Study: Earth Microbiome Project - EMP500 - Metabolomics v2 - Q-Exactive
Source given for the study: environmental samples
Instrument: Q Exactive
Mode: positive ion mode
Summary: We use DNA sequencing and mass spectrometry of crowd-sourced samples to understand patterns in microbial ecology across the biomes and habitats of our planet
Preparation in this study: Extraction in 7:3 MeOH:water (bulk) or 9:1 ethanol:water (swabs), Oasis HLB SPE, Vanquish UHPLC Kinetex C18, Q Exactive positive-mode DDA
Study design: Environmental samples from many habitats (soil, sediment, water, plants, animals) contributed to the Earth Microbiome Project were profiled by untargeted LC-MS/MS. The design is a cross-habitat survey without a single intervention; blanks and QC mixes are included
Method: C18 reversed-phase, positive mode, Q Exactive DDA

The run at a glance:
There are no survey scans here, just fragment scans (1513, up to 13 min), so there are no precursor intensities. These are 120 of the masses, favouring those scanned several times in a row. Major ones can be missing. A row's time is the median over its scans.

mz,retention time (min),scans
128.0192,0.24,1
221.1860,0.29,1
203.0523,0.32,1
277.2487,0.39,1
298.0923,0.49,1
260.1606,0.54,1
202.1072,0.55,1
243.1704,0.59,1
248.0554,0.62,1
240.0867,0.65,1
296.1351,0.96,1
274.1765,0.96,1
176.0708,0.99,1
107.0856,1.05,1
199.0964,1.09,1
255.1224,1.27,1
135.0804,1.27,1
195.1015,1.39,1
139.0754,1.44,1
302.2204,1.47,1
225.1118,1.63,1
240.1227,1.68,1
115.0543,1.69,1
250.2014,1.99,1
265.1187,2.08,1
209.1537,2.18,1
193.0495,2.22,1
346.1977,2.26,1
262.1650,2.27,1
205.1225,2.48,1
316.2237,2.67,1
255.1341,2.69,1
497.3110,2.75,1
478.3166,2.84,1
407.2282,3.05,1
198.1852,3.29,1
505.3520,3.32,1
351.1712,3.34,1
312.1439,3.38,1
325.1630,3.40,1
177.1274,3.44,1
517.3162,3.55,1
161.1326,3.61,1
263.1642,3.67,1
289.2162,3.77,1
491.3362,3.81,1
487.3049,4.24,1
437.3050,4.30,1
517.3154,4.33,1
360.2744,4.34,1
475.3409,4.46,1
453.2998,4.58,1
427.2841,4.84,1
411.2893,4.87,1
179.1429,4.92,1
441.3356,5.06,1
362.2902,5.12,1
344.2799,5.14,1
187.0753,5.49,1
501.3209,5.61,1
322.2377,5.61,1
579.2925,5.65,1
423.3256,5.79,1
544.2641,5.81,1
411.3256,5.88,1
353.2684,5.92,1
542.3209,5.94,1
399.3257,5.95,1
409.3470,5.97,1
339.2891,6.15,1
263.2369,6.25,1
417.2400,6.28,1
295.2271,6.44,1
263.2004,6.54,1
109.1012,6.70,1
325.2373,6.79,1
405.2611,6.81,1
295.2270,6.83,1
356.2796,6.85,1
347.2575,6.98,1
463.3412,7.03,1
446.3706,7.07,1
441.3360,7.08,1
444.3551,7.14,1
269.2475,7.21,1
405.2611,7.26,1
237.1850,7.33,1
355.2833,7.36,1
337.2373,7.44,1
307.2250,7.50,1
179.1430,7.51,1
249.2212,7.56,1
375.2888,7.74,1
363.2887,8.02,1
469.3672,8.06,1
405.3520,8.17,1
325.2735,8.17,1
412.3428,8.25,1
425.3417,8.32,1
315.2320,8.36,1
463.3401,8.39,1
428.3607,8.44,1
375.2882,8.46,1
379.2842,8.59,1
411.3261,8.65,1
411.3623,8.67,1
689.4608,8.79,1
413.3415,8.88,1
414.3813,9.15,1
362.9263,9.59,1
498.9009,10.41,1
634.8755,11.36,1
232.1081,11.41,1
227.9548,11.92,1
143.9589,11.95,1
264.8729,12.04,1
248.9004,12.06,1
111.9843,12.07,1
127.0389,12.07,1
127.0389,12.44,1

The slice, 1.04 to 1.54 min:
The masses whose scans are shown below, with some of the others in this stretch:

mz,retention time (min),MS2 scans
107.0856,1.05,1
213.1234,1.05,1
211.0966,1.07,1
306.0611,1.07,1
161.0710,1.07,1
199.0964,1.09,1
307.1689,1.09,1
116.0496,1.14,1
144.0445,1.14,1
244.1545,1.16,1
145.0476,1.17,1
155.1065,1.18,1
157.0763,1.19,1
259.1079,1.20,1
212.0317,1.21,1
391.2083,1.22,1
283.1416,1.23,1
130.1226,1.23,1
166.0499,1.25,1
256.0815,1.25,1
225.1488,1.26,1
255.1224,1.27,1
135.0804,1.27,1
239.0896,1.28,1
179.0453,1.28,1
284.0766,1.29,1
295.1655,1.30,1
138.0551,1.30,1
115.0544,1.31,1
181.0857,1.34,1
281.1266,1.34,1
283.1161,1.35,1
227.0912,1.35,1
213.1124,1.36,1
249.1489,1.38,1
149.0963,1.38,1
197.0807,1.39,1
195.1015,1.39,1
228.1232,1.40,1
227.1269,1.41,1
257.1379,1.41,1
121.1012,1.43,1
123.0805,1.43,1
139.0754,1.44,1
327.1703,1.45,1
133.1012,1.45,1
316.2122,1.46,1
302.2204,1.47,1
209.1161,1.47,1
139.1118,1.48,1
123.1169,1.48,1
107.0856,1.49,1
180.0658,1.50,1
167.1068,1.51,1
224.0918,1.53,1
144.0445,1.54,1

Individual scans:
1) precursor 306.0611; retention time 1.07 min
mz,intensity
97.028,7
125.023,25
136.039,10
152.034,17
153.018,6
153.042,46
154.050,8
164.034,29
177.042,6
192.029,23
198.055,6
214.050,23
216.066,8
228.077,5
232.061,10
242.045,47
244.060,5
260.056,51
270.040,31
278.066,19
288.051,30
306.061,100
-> C14H12NO7+; most likely C14H11NO7 as [M+H]+. No structure assigned.
Peaks:
  97.028 C5H5O2+
  125.023 C6H5O3+
  136.039 C7H6NO2+
  152.034 C7H6NO3+
  153.018 C7H5O4+
  153.042 C7H7NO3+•
  154.050 C7H8NO3+
  164.034 C8H6NO3+
  177.042 C9H7NO3+•
  192.029 C9H6NO4+
  198.055 C12H8NO2+
  214.050 C12H8NO3+ loss of C2H4O4
  216.066 C12H10NO3+ loss of C2H2O4
  232.061 C12H10NO4+ loss of C2H2O3
  242.045 C13H8NO4+ loss of CH2O2 + H2O
  244.060 C13H10NO4+ loss of CH2O3
  260.056 C13H10NO5+ loss of CH2O2
  270.040 C14H8NO5+ loss of 2 H2O
  278.066 C13H12NO6+ loss of CO
  288.051 C14H10NO6+ loss of H2O
  306.061 C14H12NO7+ precursor

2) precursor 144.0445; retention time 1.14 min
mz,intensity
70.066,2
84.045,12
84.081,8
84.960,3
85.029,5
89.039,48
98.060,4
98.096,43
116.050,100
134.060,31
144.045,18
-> Ion formula C9H6NO+; adduct and structure open.
Peaks:
  89.039 C7H5+ loss of C2HNO
  116.050 C8H6N+ loss of CO
  144.045 C9H6NO+ precursor
Ranked candidates for C9H7NO2 [M+H-H2O]+:
  0.21 Indole-2-carboxylic acid, O=C(O)c1cc2ccccc2[nH]1
  0.79 none of these

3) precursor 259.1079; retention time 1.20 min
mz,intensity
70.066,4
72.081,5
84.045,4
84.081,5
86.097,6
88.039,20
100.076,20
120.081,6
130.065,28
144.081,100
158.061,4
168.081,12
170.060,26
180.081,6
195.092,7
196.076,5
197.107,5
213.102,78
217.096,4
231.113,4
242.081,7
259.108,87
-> C14H15N2O3+; most likely C14H14N2O3 as [M+H]+. No structure assigned.
Peaks:
  72.081 C4H10N+
  84.045 C4H6NO+
  84.081 C5H10N+
  88.039 C3H6NO2+
  100.076 C5H10NO+
  120.081 C8H10N+
  130.065 C9H8N+
  144.081 C10H10N+
  158.061 C10H8NO+
  168.081 C12H10N+ loss of C2H5NO3
  170.060 C11H8NO+ loss of C3H7NO2
  180.081 C13H10N+ loss of CH5NO3
  195.092 C13H11N2+ loss of CH2O2 + H2O
  196.076 C13H10NO+ loss of CH5NO2
  197.107 C13H13N2+ loss of CH2O3
  213.102 C13H13N2O+ loss of CH2O2
  217.096 C12H13N2O2+ loss of C2H2O
  231.113 C13H15N2O2+ loss of CO
  242.081 C14H12NO3+ loss of NH3
  259.108 C14H15N2O3+ precursor

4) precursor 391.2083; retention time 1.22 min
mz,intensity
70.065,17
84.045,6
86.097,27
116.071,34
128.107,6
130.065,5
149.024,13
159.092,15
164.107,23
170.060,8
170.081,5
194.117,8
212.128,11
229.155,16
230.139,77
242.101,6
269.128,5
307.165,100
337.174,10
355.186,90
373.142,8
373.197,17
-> C17H31N2O8+; most likely C17H30N2O8 as [M+H]+. No structure assigned.
Peaks:
  70.065 C4H8N+
  84.045 C4H6NO+
  86.097 C5H12N+
  116.071 C5H10NO2+
  128.107 C7H14NO+
  130.065 C9H8N+
  149.024 C8H5O3+
  159.092 C10H11N2+
  164.107 C10H14NO+
  170.060 C11H8NO+
  170.081 C8H12NO3+
  194.117 C11H16NO2+
  212.128 C11H18NO3+
  229.155 C11H21N2O3+
  230.139 C11H20NO4+
  307.165 C16H23N2O4+
  355.186 C17H27N2O6+ loss of 2 H2O
  373.197 C17H29N2O7+ loss of H2O
Ranked candidates for C17H30N2O8 [M+H]+:
  0.15 CC(C)CC(NCC(=O)C(O)C(O)C(O)CO)C(=O)N1CCCC1C(=O)O (in silico)
  0.85 none of these

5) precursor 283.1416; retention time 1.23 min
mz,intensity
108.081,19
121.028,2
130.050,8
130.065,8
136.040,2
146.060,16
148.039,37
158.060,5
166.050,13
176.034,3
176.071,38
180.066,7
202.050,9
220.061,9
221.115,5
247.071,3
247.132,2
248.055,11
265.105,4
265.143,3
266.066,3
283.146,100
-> Low-mass fragments fit 130.065 C9H8N+, 130.050 C5H8NO3+, 108.081 C7H10N+. Often a marker: 130.065 (indole methylene); isomers are possible. Formula: undetermined. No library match.

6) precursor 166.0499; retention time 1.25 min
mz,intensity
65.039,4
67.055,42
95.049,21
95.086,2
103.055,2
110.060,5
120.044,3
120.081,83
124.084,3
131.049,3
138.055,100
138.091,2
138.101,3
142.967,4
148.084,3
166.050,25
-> Ion formula C8H8NO3+; adduct and structure open.
Peaks:
  67.055 C5H7+ loss of C3HNO3
  95.049 C6H7O+ loss of C2HNO2
  110.060 C6H8NO+ loss of C2O2
  138.055 C7H8NO2+ loss of CO
  166.050 C8H8NO3+ precursor

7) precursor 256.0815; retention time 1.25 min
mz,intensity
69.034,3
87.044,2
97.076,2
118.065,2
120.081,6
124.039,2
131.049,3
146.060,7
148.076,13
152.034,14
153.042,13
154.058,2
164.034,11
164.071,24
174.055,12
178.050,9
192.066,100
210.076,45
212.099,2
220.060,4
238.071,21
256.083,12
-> C11H14NO6+; most likely C11H13NO6 as [M+H]+. No structure assigned.
Peaks:
  120.081 C8H10N+
  146.060 C9H8NO+
  148.076 C9H10NO+
  152.034 C7H6NO3+
  153.042 C7H7NO3+•
  164.034 C8H6NO3+ loss of C3H8O3
  164.071 C9H10NO2+ loss of C2H4O4
  174.055 C10H8NO2+
  178.050 C9H8NO3+ loss of C2H6O3
  192.066 C10H10NO3+ loss of CH2O2 + H2O
  210.076 C10H12NO4+ loss of CH2O2
  220.060 C11H10NO4+ loss of 2 H2O
  238.071 C11H12NO5+ loss of H2O
  256.083 C11H14NO6+ precursor
Ranked candidates for C11H13NO6 [M+H]+:
  0.17 CC(O)C(Nc1cc(C(=O)O)ccc1O)C(=O)O (in silico)
  0.83 none of these

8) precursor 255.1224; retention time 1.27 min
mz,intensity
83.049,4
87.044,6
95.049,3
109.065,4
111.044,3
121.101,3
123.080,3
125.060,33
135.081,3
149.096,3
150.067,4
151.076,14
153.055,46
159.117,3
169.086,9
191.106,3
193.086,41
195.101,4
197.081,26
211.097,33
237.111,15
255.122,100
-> Formula only (level 4): C13H18O5, [M+H]+.
Peaks:
  83.049 C5H7O+
  87.044 C4H7O2+
  95.049 C6H7O+
  109.065 C7H9O+
  111.044 C6H7O2+
  123.080 C8H11O+
  125.060 C7H9O2+
  135.081 C9H11O+
  149.096 C10H13O+
  151.076 C9H11O2+
  153.055 C8H9O3+
  169.086 C9H13O3+ loss of C4H6O2
  191.106 C12H15O2+ loss of CH2O2 + H2O
  193.086 C11H13O3+ loss of C2H6O2
  195.101 C11H15O3+ loss of C2H4O2
  197.081 C10H13O4+ loss of C3H6O
  211.097 C11H15O4+ loss of C2H4O
  237.111 C13H17O4+ loss of H2O
  255.122 C13H19O5+ precursor

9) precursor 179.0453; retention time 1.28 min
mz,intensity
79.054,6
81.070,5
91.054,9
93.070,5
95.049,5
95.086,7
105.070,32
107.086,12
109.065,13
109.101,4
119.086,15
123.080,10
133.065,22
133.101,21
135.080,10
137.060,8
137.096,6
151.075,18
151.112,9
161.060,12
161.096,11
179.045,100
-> Low-mass fragments fit 95.086 C7H11+, 95.049 C6H7O+, 91.054 C7H7+, 81.070 C6H9+, 79.054 C6H7+. Often a marker: 91.054 (benzyl or tropylium); isomers are possible. Formula: undetermined. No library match.

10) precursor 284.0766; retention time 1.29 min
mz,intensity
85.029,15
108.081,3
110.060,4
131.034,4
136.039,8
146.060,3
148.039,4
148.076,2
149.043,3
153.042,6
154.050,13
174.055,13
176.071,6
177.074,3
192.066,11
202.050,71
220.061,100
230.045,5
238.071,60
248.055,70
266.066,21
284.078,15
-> C12H14NO7+; most likely C12H13NO7 as [M+H]+. No structure assigned.
Peaks:
  85.029 C4H5O2+
  110.060 C6H8NO+
  136.039 C7H6NO2+
  154.050 C7H8NO3+
  174.055 C10H8NO2+
  176.071 C10H10NO2+
  192.066 C10H10NO3+ loss of C2H4O4
  202.050 C11H8NO3+
  220.061 C11H10NO4+ loss of CH2O2 + H2O
  230.045 C12H8NO4+ loss of 3 H2O
  238.071 C11H12NO5+ loss of CH2O2
  248.055 C12H10NO5+ loss of 2 H2O
  266.066 C12H12NO6+ loss of H2O
  284.078 C12H14NO7+ precursor
Ranked candidates for C12H13NO7 [M+H]+:
  0.21 O=C(O)CCC(Nc1cc(C(=O)O)ccc1O)C(=O)O
  0.04 O=C(O)CCC(Nc1c(O)cccc1C(=O)O)C(=O)O
  0.75 none of these

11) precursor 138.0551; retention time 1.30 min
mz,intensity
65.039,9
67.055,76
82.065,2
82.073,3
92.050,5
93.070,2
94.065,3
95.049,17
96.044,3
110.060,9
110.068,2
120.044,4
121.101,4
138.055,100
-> Ion formula C7H8NO2+; adduct and structure open.
Peaks:
  65.039 C5H5+ loss of C2H3NO2
  67.055 C5H7+ loss of C2HNO2
  92.050 C6H6N+ loss of CH2O2
  95.049 C6H7O+ loss of HNCO
  96.044 C5H6NO+ loss of C2H2O
  110.060 C6H8NO+ loss of CO
  120.044 C7H6NO+ loss of H2O
  138.055 C7H8NO2+ precursor

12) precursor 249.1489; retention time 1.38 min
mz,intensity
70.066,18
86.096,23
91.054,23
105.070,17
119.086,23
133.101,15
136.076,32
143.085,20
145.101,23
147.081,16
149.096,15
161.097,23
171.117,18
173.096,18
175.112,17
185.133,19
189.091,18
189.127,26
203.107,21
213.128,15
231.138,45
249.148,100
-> Mass differences fit H2O to 231.138, C2H6O to 203.107, C2H4O2 to 189.127, CH2O2 + H2O to 185.133. Low-mass fragments fit 171.117 C13H15+, 149.096 C10H13O+, 143.085 C11H11+, 119.086 C9H11+, 105.070 C8H9+, 91.054 C7H7+, 86.096 C5H12N+, 70.066 C4H8N+. Often a marker: 91.054 (benzyl or tropylium), 86.096 (leucine or isoleucine immonium), 70.066 (proline immonium); isomers are possible. Formula: undetermined. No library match.

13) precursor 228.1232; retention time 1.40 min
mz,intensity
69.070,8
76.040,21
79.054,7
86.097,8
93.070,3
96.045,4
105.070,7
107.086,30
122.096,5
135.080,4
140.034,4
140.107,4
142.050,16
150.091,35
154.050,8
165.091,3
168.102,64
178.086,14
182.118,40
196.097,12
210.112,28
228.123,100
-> Ion formula C11H18NO4+; adduct and structure open.
Peaks:
  69.070 C5H9+
  76.040 C2H6NO2+
  79.054 C6H7+
  86.097 C5H12N+
  93.070 C7H9+
  96.045 C5H6NO+
  105.070 C8H9+
  107.086 C8H11+
  122.096 C8H12N+
  135.080 C9H11O+ loss of C2H7NO3
  140.034 C6H6NO3+ loss of C5H12O
  140.107 C8H14NO+ loss of C3H4O3
  142.050 C6H8NO3+ loss of C5H10O
  150.091 C9H12NO+ loss of C2H6O3
  154.050 C7H8NO3+ loss of C4H10O
  165.091 C10H13O2+ loss of CH5NO2
  168.102 C9H14NO2+ loss of C2H4O2
  178.086 C10H12NO2+
  182.118 C10H16NO2+ loss of CH2O2
  196.097 C10H14NO3+ loss of CH4O
  210.112 C11H16NO3+ loss of H2O
  228.123 C11H18NO4+ precursor

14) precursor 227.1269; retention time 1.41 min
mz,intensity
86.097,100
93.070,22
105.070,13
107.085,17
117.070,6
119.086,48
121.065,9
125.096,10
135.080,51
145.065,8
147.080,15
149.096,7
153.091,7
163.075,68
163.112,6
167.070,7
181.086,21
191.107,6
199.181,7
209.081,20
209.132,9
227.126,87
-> Mass differences fit C2H6O to 181.086. Low-mass fragments fit 167.070 C9H11O3+, 163.112 C11H15O+, 153.091 C9H13O2+, 149.096 C10H13O+, 135.080 C9H11O+, 125.096 C8H13O+, 121.065 C8H9O+, 119.086 C9H11+, 107.085 C8H11+, 105.070 C8H9+, 93.070 C7H9+, 86.097 C5H12N+. Often a marker: 86.097 (leucine or isoleucine immonium); isomers are possible. Formula: undetermined. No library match.

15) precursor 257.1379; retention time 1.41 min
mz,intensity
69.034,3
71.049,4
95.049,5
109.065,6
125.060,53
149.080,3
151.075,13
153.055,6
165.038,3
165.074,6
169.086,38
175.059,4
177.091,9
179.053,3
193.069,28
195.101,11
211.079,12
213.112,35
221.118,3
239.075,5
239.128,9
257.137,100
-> Tentative composition C13H21O5+. This ion alone may not settle the call.
Peaks:
  69.034 C4H5O+
  71.049 C4H7O+
  95.049 C6H7O+
  109.065 C7H9O+
  125.060 C7H9O2+
  151.075 C9H11O2+
  153.055 C8H9O3+
  169.086 C9H13O3+ loss of C4H8O2
  177.091 C11H13O2+
  195.101 C11H15O3+ loss of C2H6O2
  213.112 C11H17O4+ loss of C2H4O
  239.128 C13H19O4+ loss of H2O
  257.137 C13H21O5+ precursor

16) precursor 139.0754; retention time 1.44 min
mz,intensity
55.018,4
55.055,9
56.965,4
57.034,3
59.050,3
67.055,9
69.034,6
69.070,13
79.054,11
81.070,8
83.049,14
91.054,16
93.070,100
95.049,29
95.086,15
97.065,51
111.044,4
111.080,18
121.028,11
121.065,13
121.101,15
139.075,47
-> C8H11O2+; most likely C8H10O2 as [M+H]+. No structure assigned.
Peaks:
  55.055 C4H7+ loss of C4H4O2
  67.055 C5H7+ loss of C3H4O2
  69.034 C4H5O+ loss of C4H6O
  69.070 C5H9+ loss of C3H2O2
  79.054 C6H7+ loss of C2H4O2
  81.070 C6H9+ loss of C2H2O2
  83.049 C5H7O+ loss of C3H4O
  91.054 C7H7+ loss of CH4O2
  93.070 C7H9+ loss of CH2O2
  95.049 C6H7O+ loss of C2H4O
  95.086 C7H11+ loss of CO2
  97.065 C6H9O+ loss of C2H2O
  111.044 C6H7O2+ loss of C2H4
  111.080 C7H11O+ loss of CO
  121.065 C8H9O+ loss of H2O
  139.075 C8H11O2+ precursor

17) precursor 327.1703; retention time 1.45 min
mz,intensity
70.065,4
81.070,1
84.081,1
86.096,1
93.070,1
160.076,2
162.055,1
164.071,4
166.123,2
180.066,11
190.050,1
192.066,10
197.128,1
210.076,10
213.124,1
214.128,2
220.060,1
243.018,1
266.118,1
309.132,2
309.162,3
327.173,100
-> Low-mass fragments fit 166.123 C10H16NO+, 93.070 C7H9+, 86.096 C5H12N+, 84.081 C5H10N+, 81.070 C6H9+, 70.065 C4H8N+. Often a marker: 70.065 (proline immonium); isomers are possible. Formula: undetermined. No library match.

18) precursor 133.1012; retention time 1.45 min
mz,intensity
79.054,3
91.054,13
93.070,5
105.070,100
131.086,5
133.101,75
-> Ion formula C10H13+; adduct and structure open.
Peaks:
  91.054 C7H7+ loss of C3H6
  93.070 C7H9+ loss of C3H4
  105.070 C8H9+ loss of C2H4

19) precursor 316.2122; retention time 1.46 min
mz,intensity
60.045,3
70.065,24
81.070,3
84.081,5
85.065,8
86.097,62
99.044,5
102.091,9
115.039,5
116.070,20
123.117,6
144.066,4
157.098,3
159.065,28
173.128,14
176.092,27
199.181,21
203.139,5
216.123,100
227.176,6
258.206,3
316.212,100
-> Tentatively COC(=O)CCC(=O)OCCN1C(C)(C)CC(O)CC1(C)C (C16H29NO5, [M+H]+).
Peaks:
  70.065 C4H8N+
  84.081 C5H10N+
  85.065 C5H9O+
  86.097 C5H12N+
  99.044 C5H7O2+
  102.091 C5H12NO+
  115.039 C5H7O3+
  116.070 C5H10NO2+
  144.066 C6H10NO3+
  159.065 C7H11O4+
  176.092 C7H14NO4+
  216.123 C10H18NO4+
  316.212 C16H30NO5+ precursor
Ranked candidates for C16H29NO5 [M+H]+:
  0.56 COC(=O)CCC(=O)OCCN1C(C)(C)CC(O)CC1(C)C
  0.04 C=C(CC(=O)OC)OOCCN1C(C)(C)CC(O)CC1(C)C
  0.40 none of these

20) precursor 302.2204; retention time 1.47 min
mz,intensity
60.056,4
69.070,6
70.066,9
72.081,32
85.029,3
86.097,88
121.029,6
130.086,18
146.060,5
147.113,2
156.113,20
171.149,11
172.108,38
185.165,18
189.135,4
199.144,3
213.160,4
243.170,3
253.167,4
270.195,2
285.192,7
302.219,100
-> Low-mass fragments fit 172.108 C7H14N3O2+, 171.149 C9H19N2O+, 156.113 C7H14N3O+, 86.097 C5H12N+, 72.081 C4H10N+, 70.066 C4H8N+, 69.070 C5H9+. Often a marker: 86.097 (leucine or isoleucine immonium); isomers are possible. Formula: undetermined. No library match.

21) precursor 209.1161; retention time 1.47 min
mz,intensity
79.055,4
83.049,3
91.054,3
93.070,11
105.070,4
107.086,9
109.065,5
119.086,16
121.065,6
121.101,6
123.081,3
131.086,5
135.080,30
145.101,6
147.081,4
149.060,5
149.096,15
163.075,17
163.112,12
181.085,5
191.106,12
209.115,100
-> Mass differences fit H2O to 191.106, C2H4 to 181.085. Low-mass fragments fit 163.112 C11H15O+, 149.096 C10H13O+, 135.080 C9H11O+, 123.081 C8H11O+, 121.065 C8H9O+, 119.086 C9H11+, 109.065 C7H9O+, 107.086 C8H11+, 105.070 C8H9+, 93.070 C7H9+, 91.054 C7H7+, 83.049 C5H7O+, 79.055 C6H7+. Formula: undetermined. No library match.

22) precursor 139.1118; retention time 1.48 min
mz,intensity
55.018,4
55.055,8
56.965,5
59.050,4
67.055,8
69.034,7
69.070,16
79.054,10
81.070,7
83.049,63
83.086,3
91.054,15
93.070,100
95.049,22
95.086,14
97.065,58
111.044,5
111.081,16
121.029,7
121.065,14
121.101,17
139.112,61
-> Ion formula C9H15O+; adduct and structure open.
Peaks:
  55.018 C3H3O+ loss of C6H12
  55.055 C4H7+ loss of C5H8O
  59.050 C3H7O+ loss of C6H8
  67.055 C5H7+ loss of C4H8O
  69.034 C4H5O+ loss of C5H10
  69.070 C5H9+ loss of C4H6O
  79.054 C6H7+ loss of C3H8O
  81.070 C6H9+ loss of C3H6O
  83.049 C5H7O+ loss of C4H8
  91.054 C7H7+
  93.070 C7H9+ loss of C2H6O
  95.049 C6H7O+ loss of C3H8
  95.086 C7H11+ loss of C2H4O
  97.065 C6H9O+ loss of C3H6
  111.081 C7H11O+ loss of C2H4
  139.112 C9H15O+ precursor

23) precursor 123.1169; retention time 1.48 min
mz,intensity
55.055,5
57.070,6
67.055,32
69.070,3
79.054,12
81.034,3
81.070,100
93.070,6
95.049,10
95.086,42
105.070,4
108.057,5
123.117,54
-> Ion formula C9H15+; adduct and structure open.
Peaks:
  55.055 C4H7+ loss of C5H8
  57.070 C4H9+ loss of C5H6
  67.055 C5H7+ loss of C4H8
  79.054 C6H7+ loss of C3H8
  81.070 C6H9+ loss of C3H6
  93.070 C7H9+ loss of C2H6
  95.086 C7H11+ loss of C2H4

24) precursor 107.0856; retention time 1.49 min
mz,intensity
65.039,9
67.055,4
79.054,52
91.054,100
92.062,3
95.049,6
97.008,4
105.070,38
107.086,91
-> Ion formula C8H11+; adduct and structure open.
Peaks:
  65.039 C5H5+ loss of C3H6
  79.054 C6H7+ loss of C2H4
  91.054 C7H7+ loss of CH4
  107.086 C8H11+ precursor

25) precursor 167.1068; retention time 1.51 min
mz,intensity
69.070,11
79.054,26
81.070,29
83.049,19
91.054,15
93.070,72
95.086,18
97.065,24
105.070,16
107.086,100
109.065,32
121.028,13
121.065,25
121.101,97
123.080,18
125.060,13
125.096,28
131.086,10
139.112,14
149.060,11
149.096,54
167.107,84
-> Ion formula C10H15O2+; adduct and structure open.
Peaks:
  69.070 C5H9+ loss of C5H6O2
  79.054 C6H7+ loss of C4H8O2
  81.070 C6H9+ loss of C4H6O2
  83.049 C5H7O+ loss of C5H8O
  91.054 C7H7+ loss of C3H8O2
  93.070 C7H9+ loss of C3H6O2
  95.086 C7H11+ loss of C3H4O2
  97.065 C6H9O+ loss of C4H6O
  105.070 C8H9+ loss of C2H6O2
  107.086 C8H11+ loss of C2H4O2
  109.065 C7H9O+ loss of C3H6O
  121.065 C8H9O+ loss of C2H6O
  123.080 C8H11O+ loss of C2H4O
  125.060 C7H9O2+ loss of C3H6
  125.096 C8H13O+ loss of C2H2O
  139.112 C9H15O+ loss of CO
  149.096 C10H13O+ loss of H2O
  167.107 C10H15O2+ precursor

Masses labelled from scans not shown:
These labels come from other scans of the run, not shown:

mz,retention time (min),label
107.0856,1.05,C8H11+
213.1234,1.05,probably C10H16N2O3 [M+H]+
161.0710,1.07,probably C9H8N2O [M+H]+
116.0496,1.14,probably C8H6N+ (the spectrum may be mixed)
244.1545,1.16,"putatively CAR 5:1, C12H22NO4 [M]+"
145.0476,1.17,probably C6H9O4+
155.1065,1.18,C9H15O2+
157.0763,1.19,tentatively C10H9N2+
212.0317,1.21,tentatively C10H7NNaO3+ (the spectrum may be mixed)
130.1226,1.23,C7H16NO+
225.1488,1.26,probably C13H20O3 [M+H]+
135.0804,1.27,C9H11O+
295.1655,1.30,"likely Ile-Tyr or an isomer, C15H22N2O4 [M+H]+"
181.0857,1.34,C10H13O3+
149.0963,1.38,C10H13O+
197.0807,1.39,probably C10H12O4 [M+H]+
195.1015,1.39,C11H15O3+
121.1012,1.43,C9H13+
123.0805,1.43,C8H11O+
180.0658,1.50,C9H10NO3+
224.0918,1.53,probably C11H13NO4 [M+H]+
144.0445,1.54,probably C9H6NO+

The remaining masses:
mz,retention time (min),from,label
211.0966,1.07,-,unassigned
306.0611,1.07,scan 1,probably C14H11NO7 [M+H]+
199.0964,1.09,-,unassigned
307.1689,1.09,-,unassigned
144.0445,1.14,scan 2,C9H6NO+
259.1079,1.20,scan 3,probably C14H14N2O3 [M+H]+
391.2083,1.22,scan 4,probably C17H30N2O8 [M+H]+
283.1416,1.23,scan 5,unassigned
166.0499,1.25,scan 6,C8H8NO3+
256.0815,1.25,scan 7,probably C11H13NO6 [M+H]+
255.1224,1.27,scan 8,probably C13H18O5 [M+H]+
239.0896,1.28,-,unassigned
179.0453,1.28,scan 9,unassigned
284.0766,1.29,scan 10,probably C12H13NO7 [M+H]+
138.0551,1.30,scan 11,C7H8NO2+
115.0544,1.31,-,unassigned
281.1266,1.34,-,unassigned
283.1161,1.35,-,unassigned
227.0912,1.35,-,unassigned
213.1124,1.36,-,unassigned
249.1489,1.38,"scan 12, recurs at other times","unassigned (perhaps background, or a peak's tail)"
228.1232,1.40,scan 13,C11H18NO4+
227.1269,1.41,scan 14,unassigned
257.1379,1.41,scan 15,tentatively C13H21O5+
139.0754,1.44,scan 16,probably C8H10O2 [M+H]+
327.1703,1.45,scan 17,unassigned
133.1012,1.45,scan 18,C10H13+
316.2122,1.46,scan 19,"tentatively COC(=O)CCC(=O)OCCN1C(C)(C)CC(O)CC1(C)C, C16H29NO5 [M+H]+, usually a lab contaminant"
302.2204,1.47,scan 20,unassigned
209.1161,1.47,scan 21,unassigned
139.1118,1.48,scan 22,C9H15O+
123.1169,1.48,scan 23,C9H15+
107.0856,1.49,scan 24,C8H11+
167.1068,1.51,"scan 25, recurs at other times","C10H15O2+ (perhaps background, or a peak's tail)"